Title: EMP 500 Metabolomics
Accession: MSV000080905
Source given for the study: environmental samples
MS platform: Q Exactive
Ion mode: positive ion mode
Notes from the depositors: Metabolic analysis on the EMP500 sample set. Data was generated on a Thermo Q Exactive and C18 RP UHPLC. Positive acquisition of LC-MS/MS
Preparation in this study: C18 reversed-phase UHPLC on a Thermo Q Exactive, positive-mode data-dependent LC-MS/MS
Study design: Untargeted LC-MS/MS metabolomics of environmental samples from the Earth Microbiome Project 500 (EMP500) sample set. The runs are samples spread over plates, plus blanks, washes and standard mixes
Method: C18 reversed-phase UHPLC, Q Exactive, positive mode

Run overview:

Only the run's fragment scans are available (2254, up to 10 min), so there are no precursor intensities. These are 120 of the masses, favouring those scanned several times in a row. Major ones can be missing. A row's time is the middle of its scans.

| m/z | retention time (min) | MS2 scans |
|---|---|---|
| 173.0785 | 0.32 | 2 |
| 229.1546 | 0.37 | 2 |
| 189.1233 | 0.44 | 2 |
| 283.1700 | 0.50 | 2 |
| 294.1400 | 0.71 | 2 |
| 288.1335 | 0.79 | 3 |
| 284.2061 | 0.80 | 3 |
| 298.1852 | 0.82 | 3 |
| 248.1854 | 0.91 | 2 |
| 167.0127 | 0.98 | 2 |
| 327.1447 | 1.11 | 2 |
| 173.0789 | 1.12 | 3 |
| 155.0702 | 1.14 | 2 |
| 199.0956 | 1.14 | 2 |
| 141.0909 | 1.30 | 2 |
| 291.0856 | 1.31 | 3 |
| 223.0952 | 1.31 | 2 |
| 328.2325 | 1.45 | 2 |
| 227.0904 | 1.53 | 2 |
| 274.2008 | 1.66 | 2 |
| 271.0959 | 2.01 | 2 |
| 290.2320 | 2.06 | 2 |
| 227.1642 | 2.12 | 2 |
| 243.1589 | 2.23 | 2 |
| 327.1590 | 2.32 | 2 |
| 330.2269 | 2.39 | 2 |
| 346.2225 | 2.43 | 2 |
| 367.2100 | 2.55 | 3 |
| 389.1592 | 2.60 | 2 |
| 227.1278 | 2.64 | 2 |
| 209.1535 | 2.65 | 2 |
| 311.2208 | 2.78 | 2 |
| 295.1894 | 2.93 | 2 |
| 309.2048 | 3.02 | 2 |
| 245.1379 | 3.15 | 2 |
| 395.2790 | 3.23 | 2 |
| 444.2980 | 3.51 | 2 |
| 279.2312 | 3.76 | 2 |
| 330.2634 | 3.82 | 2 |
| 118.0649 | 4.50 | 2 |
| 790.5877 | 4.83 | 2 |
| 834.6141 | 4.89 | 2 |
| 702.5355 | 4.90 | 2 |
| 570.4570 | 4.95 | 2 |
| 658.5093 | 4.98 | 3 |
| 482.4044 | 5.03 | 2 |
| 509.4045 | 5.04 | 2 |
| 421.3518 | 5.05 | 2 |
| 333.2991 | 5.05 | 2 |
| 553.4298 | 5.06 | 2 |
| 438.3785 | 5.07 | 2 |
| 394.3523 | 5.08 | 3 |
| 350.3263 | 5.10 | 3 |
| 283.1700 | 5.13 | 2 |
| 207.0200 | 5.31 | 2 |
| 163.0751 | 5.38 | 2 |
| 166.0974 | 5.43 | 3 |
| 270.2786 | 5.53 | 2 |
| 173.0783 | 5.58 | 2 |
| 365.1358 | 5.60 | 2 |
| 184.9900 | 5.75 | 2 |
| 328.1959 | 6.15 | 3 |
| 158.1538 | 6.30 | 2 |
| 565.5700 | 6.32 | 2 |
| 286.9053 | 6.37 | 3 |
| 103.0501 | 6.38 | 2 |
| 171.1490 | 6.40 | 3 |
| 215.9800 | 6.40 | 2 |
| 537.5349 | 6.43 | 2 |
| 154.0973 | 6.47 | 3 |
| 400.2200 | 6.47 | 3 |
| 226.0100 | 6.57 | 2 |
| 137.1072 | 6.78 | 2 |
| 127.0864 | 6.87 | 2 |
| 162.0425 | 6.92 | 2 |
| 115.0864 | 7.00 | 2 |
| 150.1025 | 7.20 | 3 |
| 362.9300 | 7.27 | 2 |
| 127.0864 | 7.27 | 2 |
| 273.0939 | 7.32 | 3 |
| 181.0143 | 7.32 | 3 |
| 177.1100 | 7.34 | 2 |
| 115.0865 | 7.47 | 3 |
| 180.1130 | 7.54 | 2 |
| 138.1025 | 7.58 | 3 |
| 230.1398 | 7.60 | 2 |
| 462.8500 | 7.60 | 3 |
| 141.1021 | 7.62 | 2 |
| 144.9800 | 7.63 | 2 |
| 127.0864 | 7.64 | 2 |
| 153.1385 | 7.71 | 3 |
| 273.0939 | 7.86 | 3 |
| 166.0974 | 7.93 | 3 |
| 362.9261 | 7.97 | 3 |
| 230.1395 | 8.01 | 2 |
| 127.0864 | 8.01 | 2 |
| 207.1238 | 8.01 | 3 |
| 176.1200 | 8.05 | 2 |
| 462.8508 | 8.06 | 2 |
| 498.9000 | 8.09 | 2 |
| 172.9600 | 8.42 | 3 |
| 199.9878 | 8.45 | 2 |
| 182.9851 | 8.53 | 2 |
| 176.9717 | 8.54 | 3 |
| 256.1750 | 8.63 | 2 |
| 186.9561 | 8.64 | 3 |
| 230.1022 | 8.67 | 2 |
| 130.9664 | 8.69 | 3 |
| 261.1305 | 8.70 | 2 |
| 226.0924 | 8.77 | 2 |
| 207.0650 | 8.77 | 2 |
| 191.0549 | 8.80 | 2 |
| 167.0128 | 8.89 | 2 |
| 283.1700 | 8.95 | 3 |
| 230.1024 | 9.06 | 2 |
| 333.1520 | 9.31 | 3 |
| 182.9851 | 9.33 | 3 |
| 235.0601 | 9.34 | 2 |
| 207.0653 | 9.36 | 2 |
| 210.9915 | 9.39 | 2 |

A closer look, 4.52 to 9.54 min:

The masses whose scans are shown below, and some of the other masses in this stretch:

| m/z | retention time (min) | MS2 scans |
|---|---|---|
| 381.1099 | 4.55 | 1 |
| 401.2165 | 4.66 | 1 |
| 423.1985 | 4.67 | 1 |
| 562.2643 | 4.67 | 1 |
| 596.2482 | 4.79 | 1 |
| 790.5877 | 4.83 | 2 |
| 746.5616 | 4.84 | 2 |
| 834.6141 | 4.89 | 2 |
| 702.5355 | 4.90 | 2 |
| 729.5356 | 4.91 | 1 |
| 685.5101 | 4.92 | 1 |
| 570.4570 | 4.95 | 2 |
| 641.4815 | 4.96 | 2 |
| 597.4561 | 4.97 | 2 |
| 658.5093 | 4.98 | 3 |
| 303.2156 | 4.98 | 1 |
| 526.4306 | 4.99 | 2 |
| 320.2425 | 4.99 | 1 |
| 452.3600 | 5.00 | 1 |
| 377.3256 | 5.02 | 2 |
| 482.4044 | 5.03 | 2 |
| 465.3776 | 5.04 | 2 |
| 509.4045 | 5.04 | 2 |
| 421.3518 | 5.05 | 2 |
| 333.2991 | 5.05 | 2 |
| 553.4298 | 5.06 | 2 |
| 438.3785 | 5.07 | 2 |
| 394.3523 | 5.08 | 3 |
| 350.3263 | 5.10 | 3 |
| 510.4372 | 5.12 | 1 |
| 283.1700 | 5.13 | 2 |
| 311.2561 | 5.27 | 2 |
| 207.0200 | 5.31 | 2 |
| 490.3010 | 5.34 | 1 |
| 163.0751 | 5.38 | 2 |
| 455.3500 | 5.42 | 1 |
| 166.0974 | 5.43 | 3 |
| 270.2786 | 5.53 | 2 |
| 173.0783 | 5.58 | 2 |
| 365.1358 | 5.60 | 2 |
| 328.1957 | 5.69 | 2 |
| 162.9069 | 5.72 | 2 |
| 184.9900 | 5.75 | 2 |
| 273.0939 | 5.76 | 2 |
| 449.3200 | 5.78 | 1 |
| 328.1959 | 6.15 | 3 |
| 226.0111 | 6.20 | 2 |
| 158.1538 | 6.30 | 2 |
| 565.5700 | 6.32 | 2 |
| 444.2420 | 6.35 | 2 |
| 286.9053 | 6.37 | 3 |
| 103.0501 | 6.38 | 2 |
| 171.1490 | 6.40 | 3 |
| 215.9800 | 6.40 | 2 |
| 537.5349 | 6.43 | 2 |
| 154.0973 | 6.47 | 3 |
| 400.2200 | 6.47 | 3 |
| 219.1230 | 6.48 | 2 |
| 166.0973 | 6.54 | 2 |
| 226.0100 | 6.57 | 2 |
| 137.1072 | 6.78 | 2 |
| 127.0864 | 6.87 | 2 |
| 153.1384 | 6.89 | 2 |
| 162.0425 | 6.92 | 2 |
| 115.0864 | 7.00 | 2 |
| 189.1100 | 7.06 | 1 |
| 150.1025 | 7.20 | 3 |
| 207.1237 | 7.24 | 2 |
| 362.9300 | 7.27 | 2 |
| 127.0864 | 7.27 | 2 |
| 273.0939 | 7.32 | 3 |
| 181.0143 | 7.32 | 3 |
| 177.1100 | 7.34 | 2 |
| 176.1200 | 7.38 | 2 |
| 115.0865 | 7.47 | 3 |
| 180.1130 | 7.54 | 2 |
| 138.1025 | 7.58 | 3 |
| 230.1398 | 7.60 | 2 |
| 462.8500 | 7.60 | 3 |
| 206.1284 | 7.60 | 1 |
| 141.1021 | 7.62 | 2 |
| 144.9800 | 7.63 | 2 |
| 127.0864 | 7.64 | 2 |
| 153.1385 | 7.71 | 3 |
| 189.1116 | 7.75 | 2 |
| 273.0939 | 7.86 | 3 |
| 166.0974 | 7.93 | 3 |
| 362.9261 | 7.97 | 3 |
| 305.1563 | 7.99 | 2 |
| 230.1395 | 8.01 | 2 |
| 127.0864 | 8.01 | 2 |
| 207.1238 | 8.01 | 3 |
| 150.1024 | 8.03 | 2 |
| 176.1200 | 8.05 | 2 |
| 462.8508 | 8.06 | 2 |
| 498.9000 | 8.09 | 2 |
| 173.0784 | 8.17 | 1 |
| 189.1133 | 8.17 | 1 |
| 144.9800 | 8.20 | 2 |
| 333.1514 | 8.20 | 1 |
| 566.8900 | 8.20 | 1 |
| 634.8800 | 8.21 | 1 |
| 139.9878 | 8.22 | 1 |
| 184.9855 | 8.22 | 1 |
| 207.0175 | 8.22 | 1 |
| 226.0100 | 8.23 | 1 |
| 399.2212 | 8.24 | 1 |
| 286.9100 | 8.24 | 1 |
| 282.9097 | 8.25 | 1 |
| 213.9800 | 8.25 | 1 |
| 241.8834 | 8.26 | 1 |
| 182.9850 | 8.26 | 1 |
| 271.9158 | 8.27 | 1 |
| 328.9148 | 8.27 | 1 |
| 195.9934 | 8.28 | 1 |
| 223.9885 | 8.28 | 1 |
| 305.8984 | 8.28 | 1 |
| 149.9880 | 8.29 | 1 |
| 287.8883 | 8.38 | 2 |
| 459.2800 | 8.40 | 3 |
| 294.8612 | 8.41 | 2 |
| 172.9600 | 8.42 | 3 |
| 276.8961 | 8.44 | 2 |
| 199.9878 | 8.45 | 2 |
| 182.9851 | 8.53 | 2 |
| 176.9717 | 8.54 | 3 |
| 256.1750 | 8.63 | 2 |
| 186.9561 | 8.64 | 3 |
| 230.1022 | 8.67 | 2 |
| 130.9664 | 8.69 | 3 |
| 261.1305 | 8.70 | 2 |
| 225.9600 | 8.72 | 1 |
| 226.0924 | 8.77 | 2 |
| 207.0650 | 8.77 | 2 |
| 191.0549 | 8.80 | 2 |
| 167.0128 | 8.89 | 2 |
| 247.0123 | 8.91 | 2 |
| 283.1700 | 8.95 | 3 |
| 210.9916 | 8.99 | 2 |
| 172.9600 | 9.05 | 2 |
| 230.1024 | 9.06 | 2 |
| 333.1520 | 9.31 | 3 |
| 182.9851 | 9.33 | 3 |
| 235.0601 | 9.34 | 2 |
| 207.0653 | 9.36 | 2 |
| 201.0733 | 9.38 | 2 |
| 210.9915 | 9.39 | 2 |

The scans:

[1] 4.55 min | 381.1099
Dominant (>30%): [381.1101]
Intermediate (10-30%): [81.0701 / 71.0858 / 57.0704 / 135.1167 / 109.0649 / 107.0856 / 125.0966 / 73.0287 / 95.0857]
Fragments with one fitting formula: 135.1167 C10H15+, 125.0966 C8H13O+, 109.0649 C7H9O+, 107.0856 C8H11+, 95.0857 C7H11+, 81.0701 C6H9+, 73.0287 C3H5O2+, 71.0858 C5H11+, 57.0704 C4H9+. Candidate ion formulas, none certain: C19H22ClO6+ 0.21.

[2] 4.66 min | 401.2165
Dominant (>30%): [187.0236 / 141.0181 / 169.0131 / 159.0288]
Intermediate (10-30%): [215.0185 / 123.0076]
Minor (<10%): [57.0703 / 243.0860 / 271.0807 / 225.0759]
C20H33O8+; most likely C20H32O8 as [M+H]+. No structure assigned.
Annotated peaks:
271.0807 C12H15O7+ (C8H18O lost)
243.0860 C11H15O6+ (C9H18O2 lost)
225.0759 C11H13O5+ (C9H20O3 lost)
215.0185 C8H7O7+ (C12H26O lost)
187.0236 C7H7O6+
169.0131 C7H5O5+
159.0288 C6H7O5+
141.0181 C6H5O4+
57.0703 C4H9+

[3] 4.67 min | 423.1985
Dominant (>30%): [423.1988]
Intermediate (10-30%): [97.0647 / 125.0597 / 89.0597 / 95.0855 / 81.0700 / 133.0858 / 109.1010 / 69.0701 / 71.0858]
Appears at about the same time as scan 2, and together they fit one molecule, C20H32O8, as [M+H]+ there and [M+Na]+ here. The ion is then C20H32NaO8+.
Annotated peaks:
423.1988 C20H32NaO8+ (precursor)
133.0858 C6H13O3+
125.0597 C7H9O2+
109.1010 C8H13+
97.0647 C6H9O+
95.0855 C7H11+
89.0597 C4H9O2+
81.0700 C6H9+
71.0858 C5H11+
69.0701 C5H9+

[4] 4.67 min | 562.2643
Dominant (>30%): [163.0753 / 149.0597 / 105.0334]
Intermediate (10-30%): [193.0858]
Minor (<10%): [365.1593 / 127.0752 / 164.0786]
C29H40NO10+; most likely C29H36O10 as [M+NH4]+. No structure assigned.
Annotated peaks:
365.1593 C19H25O7+ (C10H15NO3 lost)
193.0858 C11H13O3+
163.0753 C10H11O2+
149.0597 C9H9O2+
127.0752 C7H11O2+
105.0334 C7H5O+

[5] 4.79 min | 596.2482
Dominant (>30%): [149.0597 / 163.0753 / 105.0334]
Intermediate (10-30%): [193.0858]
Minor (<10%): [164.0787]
C32H38NO10+; most likely C32H34O10 as [M+NH4]+. No structure assigned.
Annotated peaks:
193.0858 C11H13O3+
163.0753 C10H11O2+
149.0597 C9H9O2+
105.0334 C7H5O+

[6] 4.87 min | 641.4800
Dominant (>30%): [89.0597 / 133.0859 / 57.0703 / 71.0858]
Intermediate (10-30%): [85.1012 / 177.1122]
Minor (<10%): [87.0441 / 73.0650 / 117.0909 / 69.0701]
C33H69O11+; most likely C33H68O11 as [M+H]+. No structure assigned.
Annotated peaks:
177.1122 C8H17O4+
133.0859 C6H13O3+
117.0909 C6H13O2+
89.0597 C4H9O2+
87.0441 C4H7O2+
85.1012 C6H13+
73.0650 C4H9O+
71.0858 C5H11+
69.0701 C5H9+
57.0703 C4H9+

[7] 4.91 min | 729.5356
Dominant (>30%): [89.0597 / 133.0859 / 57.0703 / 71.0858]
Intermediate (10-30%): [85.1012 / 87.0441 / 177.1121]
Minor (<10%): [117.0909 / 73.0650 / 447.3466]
C37H77O13+; most likely C37H76O13 as [M+H]+. No structure assigned. Likely class: Organooxygen compounds.
Annotated peaks:
177.1121 C8H17O4+
133.0859 C6H13O3+
117.0909 C6H13O2+
89.0597 C4H9O2+
87.0441 C4H7O2+
85.1012 C6H13+
73.0650 C4H9O+
71.0858 C5H11+
57.0703 C4H9+

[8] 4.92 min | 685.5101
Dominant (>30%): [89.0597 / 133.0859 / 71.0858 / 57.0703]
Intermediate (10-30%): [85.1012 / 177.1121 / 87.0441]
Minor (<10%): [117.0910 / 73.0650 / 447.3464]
C35H73O12+; most likely C35H72O12 as [M+H]+. No structure assigned. Likely class: Organooxygen compounds.
Annotated peaks:
177.1121 C8H17O4+
133.0859 C6H13O3+
117.0910 C6H13O2+
89.0597 C4H9O2+
87.0441 C4H7O2+
85.1012 C6H13+
73.0650 C4H9O+
71.0858 C5H11+
57.0703 C4H9+

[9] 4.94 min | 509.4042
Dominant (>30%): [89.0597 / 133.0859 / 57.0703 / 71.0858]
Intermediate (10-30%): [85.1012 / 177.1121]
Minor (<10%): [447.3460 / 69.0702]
C27H57O8+; most likely C27H56O8 as [M+H]+. No structure assigned. Likely class: Organooxygen compounds.
Annotated peaks:
85.1012 C6H13+
71.0858 C5H11+
69.0702 C5H9+
57.0703 C4H9+

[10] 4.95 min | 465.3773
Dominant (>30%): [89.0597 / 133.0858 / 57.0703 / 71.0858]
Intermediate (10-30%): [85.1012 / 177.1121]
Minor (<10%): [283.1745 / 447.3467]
C25H53O7+; most likely C25H52O7 as [M+H]+. No structure assigned.
Annotated peaks:
283.1745 C12H27O7+ (C13H26 lost)
85.1012 C6H13+
71.0858 C5H11+
57.0703 C4H9+

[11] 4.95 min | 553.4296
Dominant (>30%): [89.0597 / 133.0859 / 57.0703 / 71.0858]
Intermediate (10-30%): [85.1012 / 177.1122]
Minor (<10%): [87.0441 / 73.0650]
C29H61O9+; most likely C29H60O9 as [M+H]+. No structure assigned. Likely class: Organooxygen compounds.
Candidates for C29H60O9 [M+H]+, with the chance of each:
27% CCCCCCCCCCCCCOCCOCCOCCOCCOCCOCCOCCOCCO
3% CCCCCCC(C)CCCCCOCCOCCOCCOCCOCCOCCOCCOCCO (in silico)
70% something else
Annotated peaks:
177.1122 C8H17O4+
133.0859 C6H13O3+
89.0597 C4H9O2+
87.0441 C4H7O2+
85.1012 C6H13+
73.0650 C4H9O+
71.0858 C5H11+
57.0703 C4H9+

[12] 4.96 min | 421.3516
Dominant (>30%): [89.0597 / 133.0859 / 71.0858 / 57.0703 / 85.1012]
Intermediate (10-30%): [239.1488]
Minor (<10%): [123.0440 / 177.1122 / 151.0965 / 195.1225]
C23H49O6+; most likely C23H48O6 as [M+H]+. No structure assigned.
Candidates for C23H48O6 [M+H]+, with the chance of each:
48% 2-[2-[2-[2-(2-tridecoxyethoxy)ethoxy]ethoxy]ethoxy]ethanol, CCCCCCCCCCCCCOCCOCCOCCOCCOCCO
52% something else
Annotated peaks:
239.1488 C10H23O6+ (C13H26 lost)
195.1225 C8H19O5+
151.0965 C6H15O4+
123.0440 C7H7O2+
85.1012 C6H13+
71.0858 C5H11+
57.0703 C4H9+

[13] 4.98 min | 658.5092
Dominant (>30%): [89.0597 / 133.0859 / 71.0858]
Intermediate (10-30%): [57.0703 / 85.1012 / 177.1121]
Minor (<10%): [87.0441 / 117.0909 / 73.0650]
Comes out with scan 6, and together they fit one molecule, C33H68O11, as [M+H]+ there and [M+NH4]+ here. [M+NH4]+ of C33H68O11; a weak lead is C13-Alcohol-10-ethoxylate, CCCCCCCCCCCCCOCCOCCOCCOCCOCCOCCOCCOCCOCCOCCO or something close to it.
Candidates for C33H68O11 [M+NH4]+, with the chance of each:
38% C13-Alcohol-10-ethoxylate, CCCCCCCCCCCCCOCCOCCOCCOCCOCCOCCOCCOCCOCCOCCO
4% CC(C)CCCCCCCCCCOCCOCCOCCOCCOCCOCCOCCOCCOCCOCCO
58% something else
Annotated peaks:
177.1121 C8H17O4+
133.0859 C6H13O3+
117.0909 C6H13O2+
89.0597 C4H9O2+
87.0441 C4H7O2+
85.1012 C6H13+
73.0650 C4H9O+
71.0858 C5H11+
57.0703 C4H9+

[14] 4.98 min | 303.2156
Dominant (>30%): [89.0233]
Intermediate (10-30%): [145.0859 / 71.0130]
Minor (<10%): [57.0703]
Tentatively dibutyl 2-butoxybutanedioate, CCCCOC(=O)CC(OCCCC)C(=O)OCCCC (C16H30O5, [M+H]+).
Candidates for C16H30O5 [M+H]+, with the chance of each:
60% dibutyl 2-butoxybutanedioate, CCCCOC(=O)CC(OCCCC)C(=O)OCCCC
9% bis(2-methylpropyl) 2-(2-methylpropoxy)butanedioate, CC(C)COC(=O)CC(OCC(C)C)C(=O)OCC(C)C
31% something else
Annotated peaks:
145.0859 C7H13O3+ (C9H18O2 lost)
89.0233 C3H5O3+
71.0130 C3H3O2+
57.0703 C4H9+

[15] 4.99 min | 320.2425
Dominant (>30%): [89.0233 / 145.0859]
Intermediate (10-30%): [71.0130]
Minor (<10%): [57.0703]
Elutes with scan 14, and the two masses fit one molecule, C16H30O5, as [M+H]+ there and [M+NH4]+ here. That would make the ion C16H34NO5+.
Annotated peaks:
145.0859 C7H13O3+ (C9H21NO2 lost)
89.0233 C3H5O3+
71.0130 C3H3O2+
57.0703 C4H9+

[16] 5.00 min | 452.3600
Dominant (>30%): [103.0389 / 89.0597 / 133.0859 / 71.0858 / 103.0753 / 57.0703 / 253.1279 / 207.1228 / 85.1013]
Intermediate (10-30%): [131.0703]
C23H50NO7+; most likely C23H46O7 as [M+NH4]+. No structure assigned.
Annotated peaks:
253.1279 C10H21O7+ (C13H29N lost)
207.1228 C9H19O5+
133.0859 C6H13O3+
131.0703 C6H11O3+
103.0753 C5H11O2+
103.0389 C4H7O3+
89.0597 C4H9O2+
85.1013 C6H13+
71.0858 C5H11+
57.0703 C4H9+

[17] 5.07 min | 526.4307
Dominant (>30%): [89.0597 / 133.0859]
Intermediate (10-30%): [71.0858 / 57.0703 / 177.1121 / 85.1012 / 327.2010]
Elutes with scan 9, and together they fit one molecule, C27H56O8, as [M+H]+ there and [M+NH4]+ here. [M+NH4]+ of C27H56O8; a weak lead is CCCCCCCCCCCCCOCCOCCOCCOCCOCCOCCOCCO or something close to it.
Annotated peaks:
327.2010 C14H31O8+ (C13H29N lost)
85.1012 C6H13+
71.0858 C5H11+
57.0703 C4H9+

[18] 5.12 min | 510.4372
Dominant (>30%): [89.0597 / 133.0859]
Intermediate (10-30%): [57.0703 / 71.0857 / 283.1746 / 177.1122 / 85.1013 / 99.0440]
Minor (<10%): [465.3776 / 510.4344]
[M+NH4]+ of C27H56O7; a weak lead is CCCCCCCCCCCCCCCOCCOCCOCCOCCOCCOCCO or something close to it. Likely class: Organooxygen compounds.
Candidates for C27H56O7 [M+NH4]+, with the chance of each:
37% CCCCCCCCCCCCCCCOCCOCCOCCOCCOCCOCCO
63% something else
Annotated peaks:
510.4344 C27H60NO7+ (precursor)
465.3776 C25H53O7+ (C2H7N lost)
283.1746 C12H27O7+
99.0440 C5H7O2+
85.1013 C6H13+
71.0857 C5H11+
57.0703 C4H9+

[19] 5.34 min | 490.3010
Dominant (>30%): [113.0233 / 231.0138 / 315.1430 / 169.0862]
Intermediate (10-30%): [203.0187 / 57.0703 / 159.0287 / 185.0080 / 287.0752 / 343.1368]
C24H44NO9+; most likely C24H40O9 as [M+NH4]+. No structure assigned. A better scan would help confirm this.
Annotated peaks:
315.1430 C15H23O7+ (C9H21NO2 lost)
231.0138 C8H7O8+
203.0187 C7H7O7+
185.0080 C7H5O6+
169.0862 C9H13O3+
159.0287 C6H7O5+
113.0233 C5H5O3+
57.0703 C4H9+

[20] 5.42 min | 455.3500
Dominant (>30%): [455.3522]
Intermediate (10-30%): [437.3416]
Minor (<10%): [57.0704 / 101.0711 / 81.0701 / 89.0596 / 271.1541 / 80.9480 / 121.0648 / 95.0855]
Tentative composition C30H47O3+. A better scan would help confirm this.
Annotated peaks:
455.3522 C30H47O3+ (precursor)
437.3416 C30H45O2+ (H2O lost)
121.0648 C8H9O+
95.0855 C7H11+
81.0701 C6H9+
57.0704 C4H9+

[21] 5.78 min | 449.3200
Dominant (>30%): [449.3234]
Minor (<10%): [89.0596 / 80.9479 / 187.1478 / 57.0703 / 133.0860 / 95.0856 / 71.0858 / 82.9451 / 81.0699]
Fragments with one fitting formula: 133.0860 C6H13O3+, 95.0856 C7H11+, 89.0596 C4H9O2+, 81.0699 C6H9+, 71.0858 C5H11+, 57.0703 C4H9+.

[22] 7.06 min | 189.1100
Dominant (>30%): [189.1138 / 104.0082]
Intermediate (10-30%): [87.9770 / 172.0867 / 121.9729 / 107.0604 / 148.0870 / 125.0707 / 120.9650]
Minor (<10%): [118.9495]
Fragments with one fitting formula: 107.0604 C6H7N2+.

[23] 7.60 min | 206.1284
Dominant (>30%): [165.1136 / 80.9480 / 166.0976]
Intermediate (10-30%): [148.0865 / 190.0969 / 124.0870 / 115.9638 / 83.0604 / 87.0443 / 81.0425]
Tentative composition C11H16N3O+. A better scan would help confirm this.

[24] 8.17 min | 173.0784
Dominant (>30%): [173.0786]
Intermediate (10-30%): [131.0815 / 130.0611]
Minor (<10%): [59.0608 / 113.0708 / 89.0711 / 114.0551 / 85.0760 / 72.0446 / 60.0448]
Tentative composition C6H14NaO4+. This ion alone may not settle the call.

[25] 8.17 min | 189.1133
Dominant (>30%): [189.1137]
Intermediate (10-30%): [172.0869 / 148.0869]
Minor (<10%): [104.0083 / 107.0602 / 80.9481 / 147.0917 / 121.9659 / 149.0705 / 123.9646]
Tentative composition C10H13N4+.

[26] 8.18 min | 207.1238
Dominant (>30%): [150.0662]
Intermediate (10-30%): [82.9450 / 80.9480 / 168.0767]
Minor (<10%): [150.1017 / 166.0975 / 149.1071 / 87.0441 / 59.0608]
Composition C10H15N4O+; not identified further. A better scan would help confirm this.
Annotated peaks:
166.0975 C8H12N3O+ (C2H3N lost)
150.1017 C8H12N3+ (C2H3NO lost)
150.0662 C7H8N3O+ (C3H7N lost)
149.1071 C9H13N2+ (CH2N2O lost)
59.0608 C2H7N2+ (C8H8N2O lost)

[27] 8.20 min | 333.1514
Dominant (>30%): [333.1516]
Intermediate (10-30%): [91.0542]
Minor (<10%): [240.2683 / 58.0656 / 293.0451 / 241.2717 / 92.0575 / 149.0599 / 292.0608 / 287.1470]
Composition C13H26NaO8+; not identified further. This ion alone may not settle the call.

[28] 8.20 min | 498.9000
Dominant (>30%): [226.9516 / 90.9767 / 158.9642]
Likely salt cluster ion.

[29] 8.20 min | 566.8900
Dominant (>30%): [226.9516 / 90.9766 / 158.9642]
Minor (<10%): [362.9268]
Likely salt cluster ion.

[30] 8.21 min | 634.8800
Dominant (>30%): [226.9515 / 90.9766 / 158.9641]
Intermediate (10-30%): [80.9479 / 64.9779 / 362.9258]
Likely salt cluster ion.

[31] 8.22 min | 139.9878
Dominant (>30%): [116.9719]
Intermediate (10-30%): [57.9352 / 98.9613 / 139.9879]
Likely inorganic or metal-containing ion.

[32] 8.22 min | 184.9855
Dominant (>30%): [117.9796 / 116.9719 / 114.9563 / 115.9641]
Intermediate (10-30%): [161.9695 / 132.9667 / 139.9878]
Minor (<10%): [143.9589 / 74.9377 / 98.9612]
Likely inorganic or metal-containing ion.

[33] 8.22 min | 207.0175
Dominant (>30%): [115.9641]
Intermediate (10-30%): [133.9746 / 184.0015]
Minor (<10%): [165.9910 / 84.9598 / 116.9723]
Likely inorganic or metal-containing ion.

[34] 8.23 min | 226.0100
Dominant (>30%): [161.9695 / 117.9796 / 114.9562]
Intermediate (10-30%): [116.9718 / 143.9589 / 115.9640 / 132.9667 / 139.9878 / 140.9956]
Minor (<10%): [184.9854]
Likely inorganic or metal-containing ion.

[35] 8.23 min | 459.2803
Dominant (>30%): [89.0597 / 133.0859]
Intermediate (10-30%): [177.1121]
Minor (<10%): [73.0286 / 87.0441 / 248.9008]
[M+H]+ of C20H42O11; probably decaethylene glycol, OCCOCCOCCOCCOCCOCCOCCOCCOCCOCCO or a near isomer.
Candidates for C20H42O11 [M+H]+, with the chance of each:
46% decaethylene glycol, OCCOCCOCCOCCOCCOCCOCCOCCOCCOCCO
54% something else
Annotated peaks:
177.1121 C8H17O4+
133.0859 C6H13O3+
89.0597 C4H9O2+
87.0441 C4H7O2+
73.0286 C3H5O2+

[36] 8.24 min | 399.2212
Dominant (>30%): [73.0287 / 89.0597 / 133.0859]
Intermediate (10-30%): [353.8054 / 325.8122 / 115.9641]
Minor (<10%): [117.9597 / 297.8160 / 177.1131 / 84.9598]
C17H35O10+; most likely C17H34O10 as [M+H]+. No structure assigned.
Candidates for C17H34O10 [M+H]+, with the chance of each:
17% O=COCCOCCOCCOCCOCCOCCOCCOCCO (in silico)
15% O=C(O)CCOCCOCCOCCOCCOCCOCCOCCO
68% something else
Annotated peaks:
177.1131 C8H17O4+
133.0859 C6H13O3+
89.0597 C4H9O2+
73.0287 C3H5O2+

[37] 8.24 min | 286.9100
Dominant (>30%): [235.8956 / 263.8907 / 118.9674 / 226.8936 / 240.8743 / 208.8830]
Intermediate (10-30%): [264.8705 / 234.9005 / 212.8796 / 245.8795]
Likely inorganic or metal-containing ion.

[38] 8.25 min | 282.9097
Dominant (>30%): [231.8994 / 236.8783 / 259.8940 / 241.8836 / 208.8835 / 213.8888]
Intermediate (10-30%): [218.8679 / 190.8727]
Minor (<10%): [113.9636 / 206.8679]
Likely inorganic or metal-containing ion.

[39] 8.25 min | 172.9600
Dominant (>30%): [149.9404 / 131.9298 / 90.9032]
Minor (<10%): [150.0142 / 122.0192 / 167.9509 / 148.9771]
Likely inorganic or metal-containing ion.

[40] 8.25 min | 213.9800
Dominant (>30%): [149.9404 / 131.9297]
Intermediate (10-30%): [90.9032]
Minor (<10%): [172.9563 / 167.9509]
Likely inorganic or metal-containing ion.

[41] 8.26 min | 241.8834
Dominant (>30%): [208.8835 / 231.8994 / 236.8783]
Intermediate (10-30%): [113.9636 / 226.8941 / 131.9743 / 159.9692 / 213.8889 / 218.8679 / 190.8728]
Likely inorganic or metal-containing ion.

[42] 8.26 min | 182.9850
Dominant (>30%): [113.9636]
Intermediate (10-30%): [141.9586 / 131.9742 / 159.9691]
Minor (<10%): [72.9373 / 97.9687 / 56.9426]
Likely inorganic or metal-containing ion.

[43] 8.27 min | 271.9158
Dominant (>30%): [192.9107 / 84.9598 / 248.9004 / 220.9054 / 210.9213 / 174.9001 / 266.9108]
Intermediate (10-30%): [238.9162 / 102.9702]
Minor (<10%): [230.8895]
Likely inorganic or metal-containing ion.

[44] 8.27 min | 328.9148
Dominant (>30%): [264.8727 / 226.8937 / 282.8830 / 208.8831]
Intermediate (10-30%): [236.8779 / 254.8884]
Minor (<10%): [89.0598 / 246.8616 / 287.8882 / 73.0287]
Likely inorganic or metal-containing ion.

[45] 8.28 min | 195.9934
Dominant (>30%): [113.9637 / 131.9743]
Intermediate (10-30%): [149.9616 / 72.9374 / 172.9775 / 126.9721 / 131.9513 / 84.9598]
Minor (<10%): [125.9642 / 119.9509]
Likely inorganic or metal-containing ion.

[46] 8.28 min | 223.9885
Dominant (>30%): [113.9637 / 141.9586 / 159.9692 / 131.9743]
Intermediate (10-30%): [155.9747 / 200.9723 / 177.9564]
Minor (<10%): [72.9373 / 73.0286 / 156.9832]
Likely inorganic or metal-containing ion.

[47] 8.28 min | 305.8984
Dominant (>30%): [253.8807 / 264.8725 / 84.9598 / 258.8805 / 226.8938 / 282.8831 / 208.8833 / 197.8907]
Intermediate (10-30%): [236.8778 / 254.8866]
Likely inorganic or metal-containing ion.

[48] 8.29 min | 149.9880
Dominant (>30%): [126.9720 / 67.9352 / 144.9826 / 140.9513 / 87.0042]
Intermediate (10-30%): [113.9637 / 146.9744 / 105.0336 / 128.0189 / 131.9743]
Likely inorganic or metal-containing ion.

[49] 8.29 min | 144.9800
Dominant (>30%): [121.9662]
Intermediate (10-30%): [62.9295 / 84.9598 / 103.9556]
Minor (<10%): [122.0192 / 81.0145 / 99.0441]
Likely inorganic or metal-containing ion.

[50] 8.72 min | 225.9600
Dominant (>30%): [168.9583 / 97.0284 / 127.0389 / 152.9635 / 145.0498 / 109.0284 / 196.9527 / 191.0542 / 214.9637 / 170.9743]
No confident match or formula.

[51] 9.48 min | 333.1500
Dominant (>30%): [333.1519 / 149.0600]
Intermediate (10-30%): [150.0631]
Tentative composition C13H26NaO8+. This ion alone may not settle the call.
Annotated peaks:
333.1519 C13H26NaO8+ (precursor)
149.0600 C9H9O2+

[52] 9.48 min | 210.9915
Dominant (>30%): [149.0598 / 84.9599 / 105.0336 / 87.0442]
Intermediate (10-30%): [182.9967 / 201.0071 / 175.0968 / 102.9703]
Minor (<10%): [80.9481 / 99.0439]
Precursor loses CO to 182.9967. Fragments with one fitting formula: 87.0442 C4H7O2+.

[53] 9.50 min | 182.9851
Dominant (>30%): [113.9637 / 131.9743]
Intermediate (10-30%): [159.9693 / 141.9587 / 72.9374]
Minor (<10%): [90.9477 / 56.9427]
Likely inorganic or metal-containing ion.

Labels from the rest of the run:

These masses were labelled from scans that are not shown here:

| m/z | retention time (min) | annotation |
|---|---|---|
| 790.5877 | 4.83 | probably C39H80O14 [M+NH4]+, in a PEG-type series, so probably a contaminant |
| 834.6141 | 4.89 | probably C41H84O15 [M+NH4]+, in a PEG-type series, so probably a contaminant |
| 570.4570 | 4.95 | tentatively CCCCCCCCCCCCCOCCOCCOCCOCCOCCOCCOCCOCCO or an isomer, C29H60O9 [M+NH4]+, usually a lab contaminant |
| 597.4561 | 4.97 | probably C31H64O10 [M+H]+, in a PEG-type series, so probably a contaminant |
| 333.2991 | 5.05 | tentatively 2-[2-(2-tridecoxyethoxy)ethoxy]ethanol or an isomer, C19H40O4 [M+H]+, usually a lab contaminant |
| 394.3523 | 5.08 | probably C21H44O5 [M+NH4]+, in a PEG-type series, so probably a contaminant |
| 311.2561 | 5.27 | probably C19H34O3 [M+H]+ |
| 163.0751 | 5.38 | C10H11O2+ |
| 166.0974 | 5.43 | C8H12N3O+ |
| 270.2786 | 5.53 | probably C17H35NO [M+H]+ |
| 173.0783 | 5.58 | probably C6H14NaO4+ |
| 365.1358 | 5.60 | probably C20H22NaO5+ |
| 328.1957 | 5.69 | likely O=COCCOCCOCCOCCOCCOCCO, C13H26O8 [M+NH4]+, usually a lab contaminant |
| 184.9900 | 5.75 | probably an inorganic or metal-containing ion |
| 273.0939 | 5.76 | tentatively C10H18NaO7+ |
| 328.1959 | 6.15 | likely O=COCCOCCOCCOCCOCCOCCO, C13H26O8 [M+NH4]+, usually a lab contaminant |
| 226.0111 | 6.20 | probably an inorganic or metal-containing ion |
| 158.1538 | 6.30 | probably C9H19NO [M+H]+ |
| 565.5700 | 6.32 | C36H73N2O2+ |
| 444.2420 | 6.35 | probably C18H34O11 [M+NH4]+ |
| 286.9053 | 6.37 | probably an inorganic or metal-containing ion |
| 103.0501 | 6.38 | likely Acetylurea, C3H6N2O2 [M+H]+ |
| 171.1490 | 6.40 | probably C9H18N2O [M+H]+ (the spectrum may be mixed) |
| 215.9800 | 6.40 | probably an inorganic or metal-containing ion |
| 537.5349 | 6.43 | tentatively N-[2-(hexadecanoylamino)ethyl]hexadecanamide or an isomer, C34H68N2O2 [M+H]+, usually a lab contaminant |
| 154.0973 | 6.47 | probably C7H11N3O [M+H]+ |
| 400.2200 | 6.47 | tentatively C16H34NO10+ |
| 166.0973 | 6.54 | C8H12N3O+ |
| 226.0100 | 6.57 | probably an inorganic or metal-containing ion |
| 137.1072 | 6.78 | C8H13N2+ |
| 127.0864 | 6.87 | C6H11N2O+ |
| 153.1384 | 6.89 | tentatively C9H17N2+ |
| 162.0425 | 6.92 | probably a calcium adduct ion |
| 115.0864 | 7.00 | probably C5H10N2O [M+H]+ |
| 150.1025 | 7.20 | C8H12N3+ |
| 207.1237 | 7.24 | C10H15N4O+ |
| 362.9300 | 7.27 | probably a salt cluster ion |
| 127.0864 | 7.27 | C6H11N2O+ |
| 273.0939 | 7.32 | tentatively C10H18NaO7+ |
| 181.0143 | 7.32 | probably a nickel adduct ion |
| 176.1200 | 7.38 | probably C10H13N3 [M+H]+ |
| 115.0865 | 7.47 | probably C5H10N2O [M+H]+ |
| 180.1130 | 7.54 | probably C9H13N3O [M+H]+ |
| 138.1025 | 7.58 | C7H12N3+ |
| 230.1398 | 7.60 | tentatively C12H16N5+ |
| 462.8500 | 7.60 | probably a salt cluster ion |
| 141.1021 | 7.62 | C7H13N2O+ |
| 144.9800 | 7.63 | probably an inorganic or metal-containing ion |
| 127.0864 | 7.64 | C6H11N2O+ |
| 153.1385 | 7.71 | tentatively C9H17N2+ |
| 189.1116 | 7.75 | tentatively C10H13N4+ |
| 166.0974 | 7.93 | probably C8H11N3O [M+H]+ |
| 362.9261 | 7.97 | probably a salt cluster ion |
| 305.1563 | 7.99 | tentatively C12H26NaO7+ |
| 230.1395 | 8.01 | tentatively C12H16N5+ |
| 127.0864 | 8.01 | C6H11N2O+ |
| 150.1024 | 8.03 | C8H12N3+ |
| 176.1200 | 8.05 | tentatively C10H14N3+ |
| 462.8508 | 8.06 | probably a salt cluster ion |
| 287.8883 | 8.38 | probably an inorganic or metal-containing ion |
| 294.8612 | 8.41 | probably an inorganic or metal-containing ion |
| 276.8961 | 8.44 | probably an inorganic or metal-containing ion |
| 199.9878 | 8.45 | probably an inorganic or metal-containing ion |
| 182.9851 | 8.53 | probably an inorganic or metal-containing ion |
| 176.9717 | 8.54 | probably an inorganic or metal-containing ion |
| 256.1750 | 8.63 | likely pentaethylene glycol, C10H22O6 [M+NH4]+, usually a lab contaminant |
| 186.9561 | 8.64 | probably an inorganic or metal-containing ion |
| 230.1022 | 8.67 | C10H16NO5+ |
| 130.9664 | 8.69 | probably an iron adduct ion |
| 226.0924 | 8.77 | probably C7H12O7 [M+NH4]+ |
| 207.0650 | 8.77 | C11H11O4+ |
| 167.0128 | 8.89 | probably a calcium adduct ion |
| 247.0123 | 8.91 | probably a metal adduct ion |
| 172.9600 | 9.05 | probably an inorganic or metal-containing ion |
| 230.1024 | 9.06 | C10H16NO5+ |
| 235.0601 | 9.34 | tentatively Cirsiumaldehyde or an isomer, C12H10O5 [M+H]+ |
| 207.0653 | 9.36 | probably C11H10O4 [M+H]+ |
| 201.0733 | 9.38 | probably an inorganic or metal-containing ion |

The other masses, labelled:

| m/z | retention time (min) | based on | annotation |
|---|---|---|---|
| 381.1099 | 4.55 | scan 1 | unknown |
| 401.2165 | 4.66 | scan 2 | probably C20H32O8 [M+H]+ |
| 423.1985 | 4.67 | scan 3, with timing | probably [M+Na]+ of the molecule that gives 401.2165 (C20H32O8) |
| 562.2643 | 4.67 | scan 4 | probably C29H36O10 [M+NH4]+ |
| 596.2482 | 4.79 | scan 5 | probably C32H34O10 [M+NH4]+ |
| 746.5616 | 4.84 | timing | probably [M+NH4]+ of the molecule that gives 729.5356 (C37H76O13), in a PEG-type series, so probably a contaminant |
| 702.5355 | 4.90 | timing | probably [M+NH4]+ of the molecule that gives 685.5101 (C35H72O12), in a PEG-type series, so probably a contaminant |
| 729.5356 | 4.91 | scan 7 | probably C37H76O13 [M+H]+, in a PEG-type series, so probably a contaminant |
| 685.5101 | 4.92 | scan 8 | probably C35H72O12 [M+H]+, in a PEG-type series, so probably a contaminant |
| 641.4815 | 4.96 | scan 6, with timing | probably [M+H]+ of the molecule that gives 658.5093 (tentatively C13-Alcohol-10-ethoxylate or an isomer), usually a lab contaminant |
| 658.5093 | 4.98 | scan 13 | tentatively C13-Alcohol-10-ethoxylate or an isomer, C33H68O11 [M+NH4]+, usually a lab contaminant |
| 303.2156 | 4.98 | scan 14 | tentatively dibutyl 2-butoxybutanedioate, C16H30O5 [M+H]+, usually a lab contaminant |
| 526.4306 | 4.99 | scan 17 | tentatively CCCCCCCCCCCCCOCCOCCOCCOCCOCCOCCOCCO or an isomer, C27H56O8 [M+NH4]+, usually a lab contaminant |
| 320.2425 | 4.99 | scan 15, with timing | probably [M+NH4]+ of the molecule that gives 303.2156 (tentatively dibutyl 2-butoxybutanedioate), usually a lab contaminant |
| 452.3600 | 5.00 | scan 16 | probably C23H46O7 [M+NH4]+ |
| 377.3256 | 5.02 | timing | probably [M+H]+ of the molecule that gives 394.3523 (C21H44O5), in a PEG-type series, so probably a contaminant |
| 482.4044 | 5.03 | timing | probably [M+NH4]+ of the molecule that gives 465.3776 (C25H52O7), in a PEG-type series, so probably a contaminant |
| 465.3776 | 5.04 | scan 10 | probably C25H52O7 [M+H]+, in a PEG-type series, so probably a contaminant |
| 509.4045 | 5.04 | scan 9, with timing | probably [M+H]+ of the molecule that gives 526.4306 (tentatively CCCCCCCCCCCCCOCCOCCOCCOCCOCCOCCOCCO or an isomer), usually a lab contaminant |
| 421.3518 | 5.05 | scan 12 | probably C23H48O6 [M+H]+, in a PEG-type series, so probably a contaminant |
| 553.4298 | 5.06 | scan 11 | probably C29H60O9 [M+H]+, in a PEG-type series, so probably a contaminant |
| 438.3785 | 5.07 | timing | probably [M+NH4]+ of the molecule that gives 421.3518 (C23H48O6), in a PEG-type series, so probably a contaminant |
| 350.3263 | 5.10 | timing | probably [M+NH4]+ of the molecule that gives 333.2991 (tentatively 2-[2-(2-tridecoxyethoxy)ethoxy]ethanol or an isomer), usually a lab contaminant |
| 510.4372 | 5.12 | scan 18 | tentatively CCCCCCCCCCCCCCCOCCOCCOCCOCCOCCOCCO or an isomer, C27H56O7 [M+NH4]+, usually a lab contaminant |
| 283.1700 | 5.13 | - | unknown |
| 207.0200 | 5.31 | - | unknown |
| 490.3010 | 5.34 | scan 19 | probably C24H40O9 [M+NH4]+ |
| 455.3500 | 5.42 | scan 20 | tentatively C30H47O3+ |
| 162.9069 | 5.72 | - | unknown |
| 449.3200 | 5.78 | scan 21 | unknown |
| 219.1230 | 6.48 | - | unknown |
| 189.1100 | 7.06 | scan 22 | unknown |
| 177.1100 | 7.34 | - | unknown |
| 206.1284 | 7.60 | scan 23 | tentatively C11H16N3O+ |
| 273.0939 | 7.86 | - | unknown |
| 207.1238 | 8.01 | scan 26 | probably C10H15N4O+ |
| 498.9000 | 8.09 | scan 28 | probably a salt cluster ion |
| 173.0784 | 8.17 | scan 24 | tentatively C6H14NaO4+ |
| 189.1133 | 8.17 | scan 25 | tentatively C10H13N4+ |
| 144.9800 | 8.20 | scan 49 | probably an inorganic or metal-containing ion |
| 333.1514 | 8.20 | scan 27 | probably C13H26NaO8+ |
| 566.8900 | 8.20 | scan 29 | probably a salt cluster ion |
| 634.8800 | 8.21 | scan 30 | probably a salt cluster ion |
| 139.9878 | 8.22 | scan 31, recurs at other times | probably an inorganic or metal-containing ion (perhaps background, or a peak's tail) |
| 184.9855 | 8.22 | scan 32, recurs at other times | probably an inorganic or metal-containing ion (perhaps background, or a peak's tail) |
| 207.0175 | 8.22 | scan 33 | probably an inorganic or metal-containing ion |
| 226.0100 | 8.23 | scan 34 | probably an inorganic or metal-containing ion |
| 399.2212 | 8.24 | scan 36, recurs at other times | probably C17H34O10 [M+H]+ (perhaps background, or a peak's tail) |
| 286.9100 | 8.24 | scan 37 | probably an inorganic or metal-containing ion |
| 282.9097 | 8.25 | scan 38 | probably an inorganic or metal-containing ion |
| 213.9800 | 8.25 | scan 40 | probably an inorganic or metal-containing ion |
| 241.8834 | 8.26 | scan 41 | probably an inorganic or metal-containing ion |
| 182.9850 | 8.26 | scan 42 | probably an inorganic or metal-containing ion |
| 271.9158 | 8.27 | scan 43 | probably an inorganic or metal-containing ion |
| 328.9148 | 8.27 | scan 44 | probably an inorganic or metal-containing ion |
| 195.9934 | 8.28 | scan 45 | probably an inorganic or metal-containing ion |
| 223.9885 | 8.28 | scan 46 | probably an inorganic or metal-containing ion |
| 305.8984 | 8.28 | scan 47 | probably an inorganic or metal-containing ion |
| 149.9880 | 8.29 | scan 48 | probably an inorganic or metal-containing ion |
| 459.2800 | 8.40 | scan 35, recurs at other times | likely decaethylene glycol or an isomer, C20H42O11 [M+H]+, usually a lab contaminant (perhaps background, or a peak's tail) |
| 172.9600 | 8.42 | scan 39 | probably an inorganic or metal-containing ion |
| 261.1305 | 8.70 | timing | probably [M+Na]+ of the molecule that gives 256.1750 (likely pentaethylene glycol), usually a lab contaminant |
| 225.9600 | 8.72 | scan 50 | unknown |
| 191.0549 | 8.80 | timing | probably [M+H-H2O]+ of the molecule that gives 226.0924 (C7H12O7) |
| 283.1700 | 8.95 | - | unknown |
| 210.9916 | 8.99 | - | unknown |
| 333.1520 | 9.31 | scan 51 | tentatively C13H26NaO8+ |
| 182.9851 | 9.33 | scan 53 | probably an inorganic or metal-containing ion |
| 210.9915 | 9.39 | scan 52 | unknown |

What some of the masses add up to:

- At 4.66 min, 2 masses probably come from one molecule, C20H32O8: 401.2165 [M+H]+ and 423.1985 [M+Na]+.
- At 4.91 min, 2 masses probably come from one molecule, C37H76O13, in a PEG-type series, so probably a contaminant: 729.5356 [M+H]+ and 746.5616 [M+NH4]+.
- At 4.92 min, 2 masses probably come from one molecule, C35H72O12, in a PEG-type series, so probably a contaminant: 685.5101 [M+H]+ and 702.5355 [M+NH4]+.
- At 4.98 min, 2 masses probably come from one molecule, tentatively C13-Alcohol-10-ethoxylate or an isomer (C33H68O11), usually a lab contaminant: 658.5093 [M+NH4]+ and 641.4815 [M+H]+.
- At 4.98 min, 2 masses probably come from one molecule, tentatively dibutyl 2-butoxybutanedioate (C16H30O5), usually a lab contaminant: 303.2156 [M+H]+ and 320.2425 [M+NH4]+.
- At 4.99 min, 2 masses probably come from one molecule, tentatively CCCCCCCCCCCCCOCCOCCOCCOCCOCCOCCOCCO or an isomer (C27H56O8), usually a lab contaminant: 526.4306 [M+NH4]+ and 509.4045 [M+H]+.
- At 5.04 min, 2 masses probably come from one molecule, C25H52O7, in a PEG-type series, so probably a contaminant: 465.3776 [M+H]+ and 482.4044 [M+NH4]+.
- At 5.05 min, 2 masses probably come from one molecule, C23H48O6, in a PEG-type series, so probably a contaminant: 421.3518 [M+H]+ and 438.3785 [M+NH4]+.
- At 5.05 min, 2 masses probably come from one molecule, tentatively 2-[2-(2-tridecoxyethoxy)ethoxy]ethanol or an isomer (C19H40O4), usually a lab contaminant: 333.2991 [M+H]+ and 350.3263 [M+NH4]+.
- At 5.08 min, 2 masses probably come from one molecule, C21H44O5, in a PEG-type series, so probably a contaminant: 394.3523 [M+NH4]+ and 377.3256 [M+H]+.
- At 8.63 min, 2 masses probably come from one molecule, likely pentaethylene glycol (C10H22O6), usually a lab contaminant: 256.1750 [M+NH4]+ and 261.1305 [M+Na]+.
- At 8.77 min, 2 masses probably come from one molecule, C7H12O7: 226.0924 [M+NH4]+ and 191.0549 [M+H-H2O]+.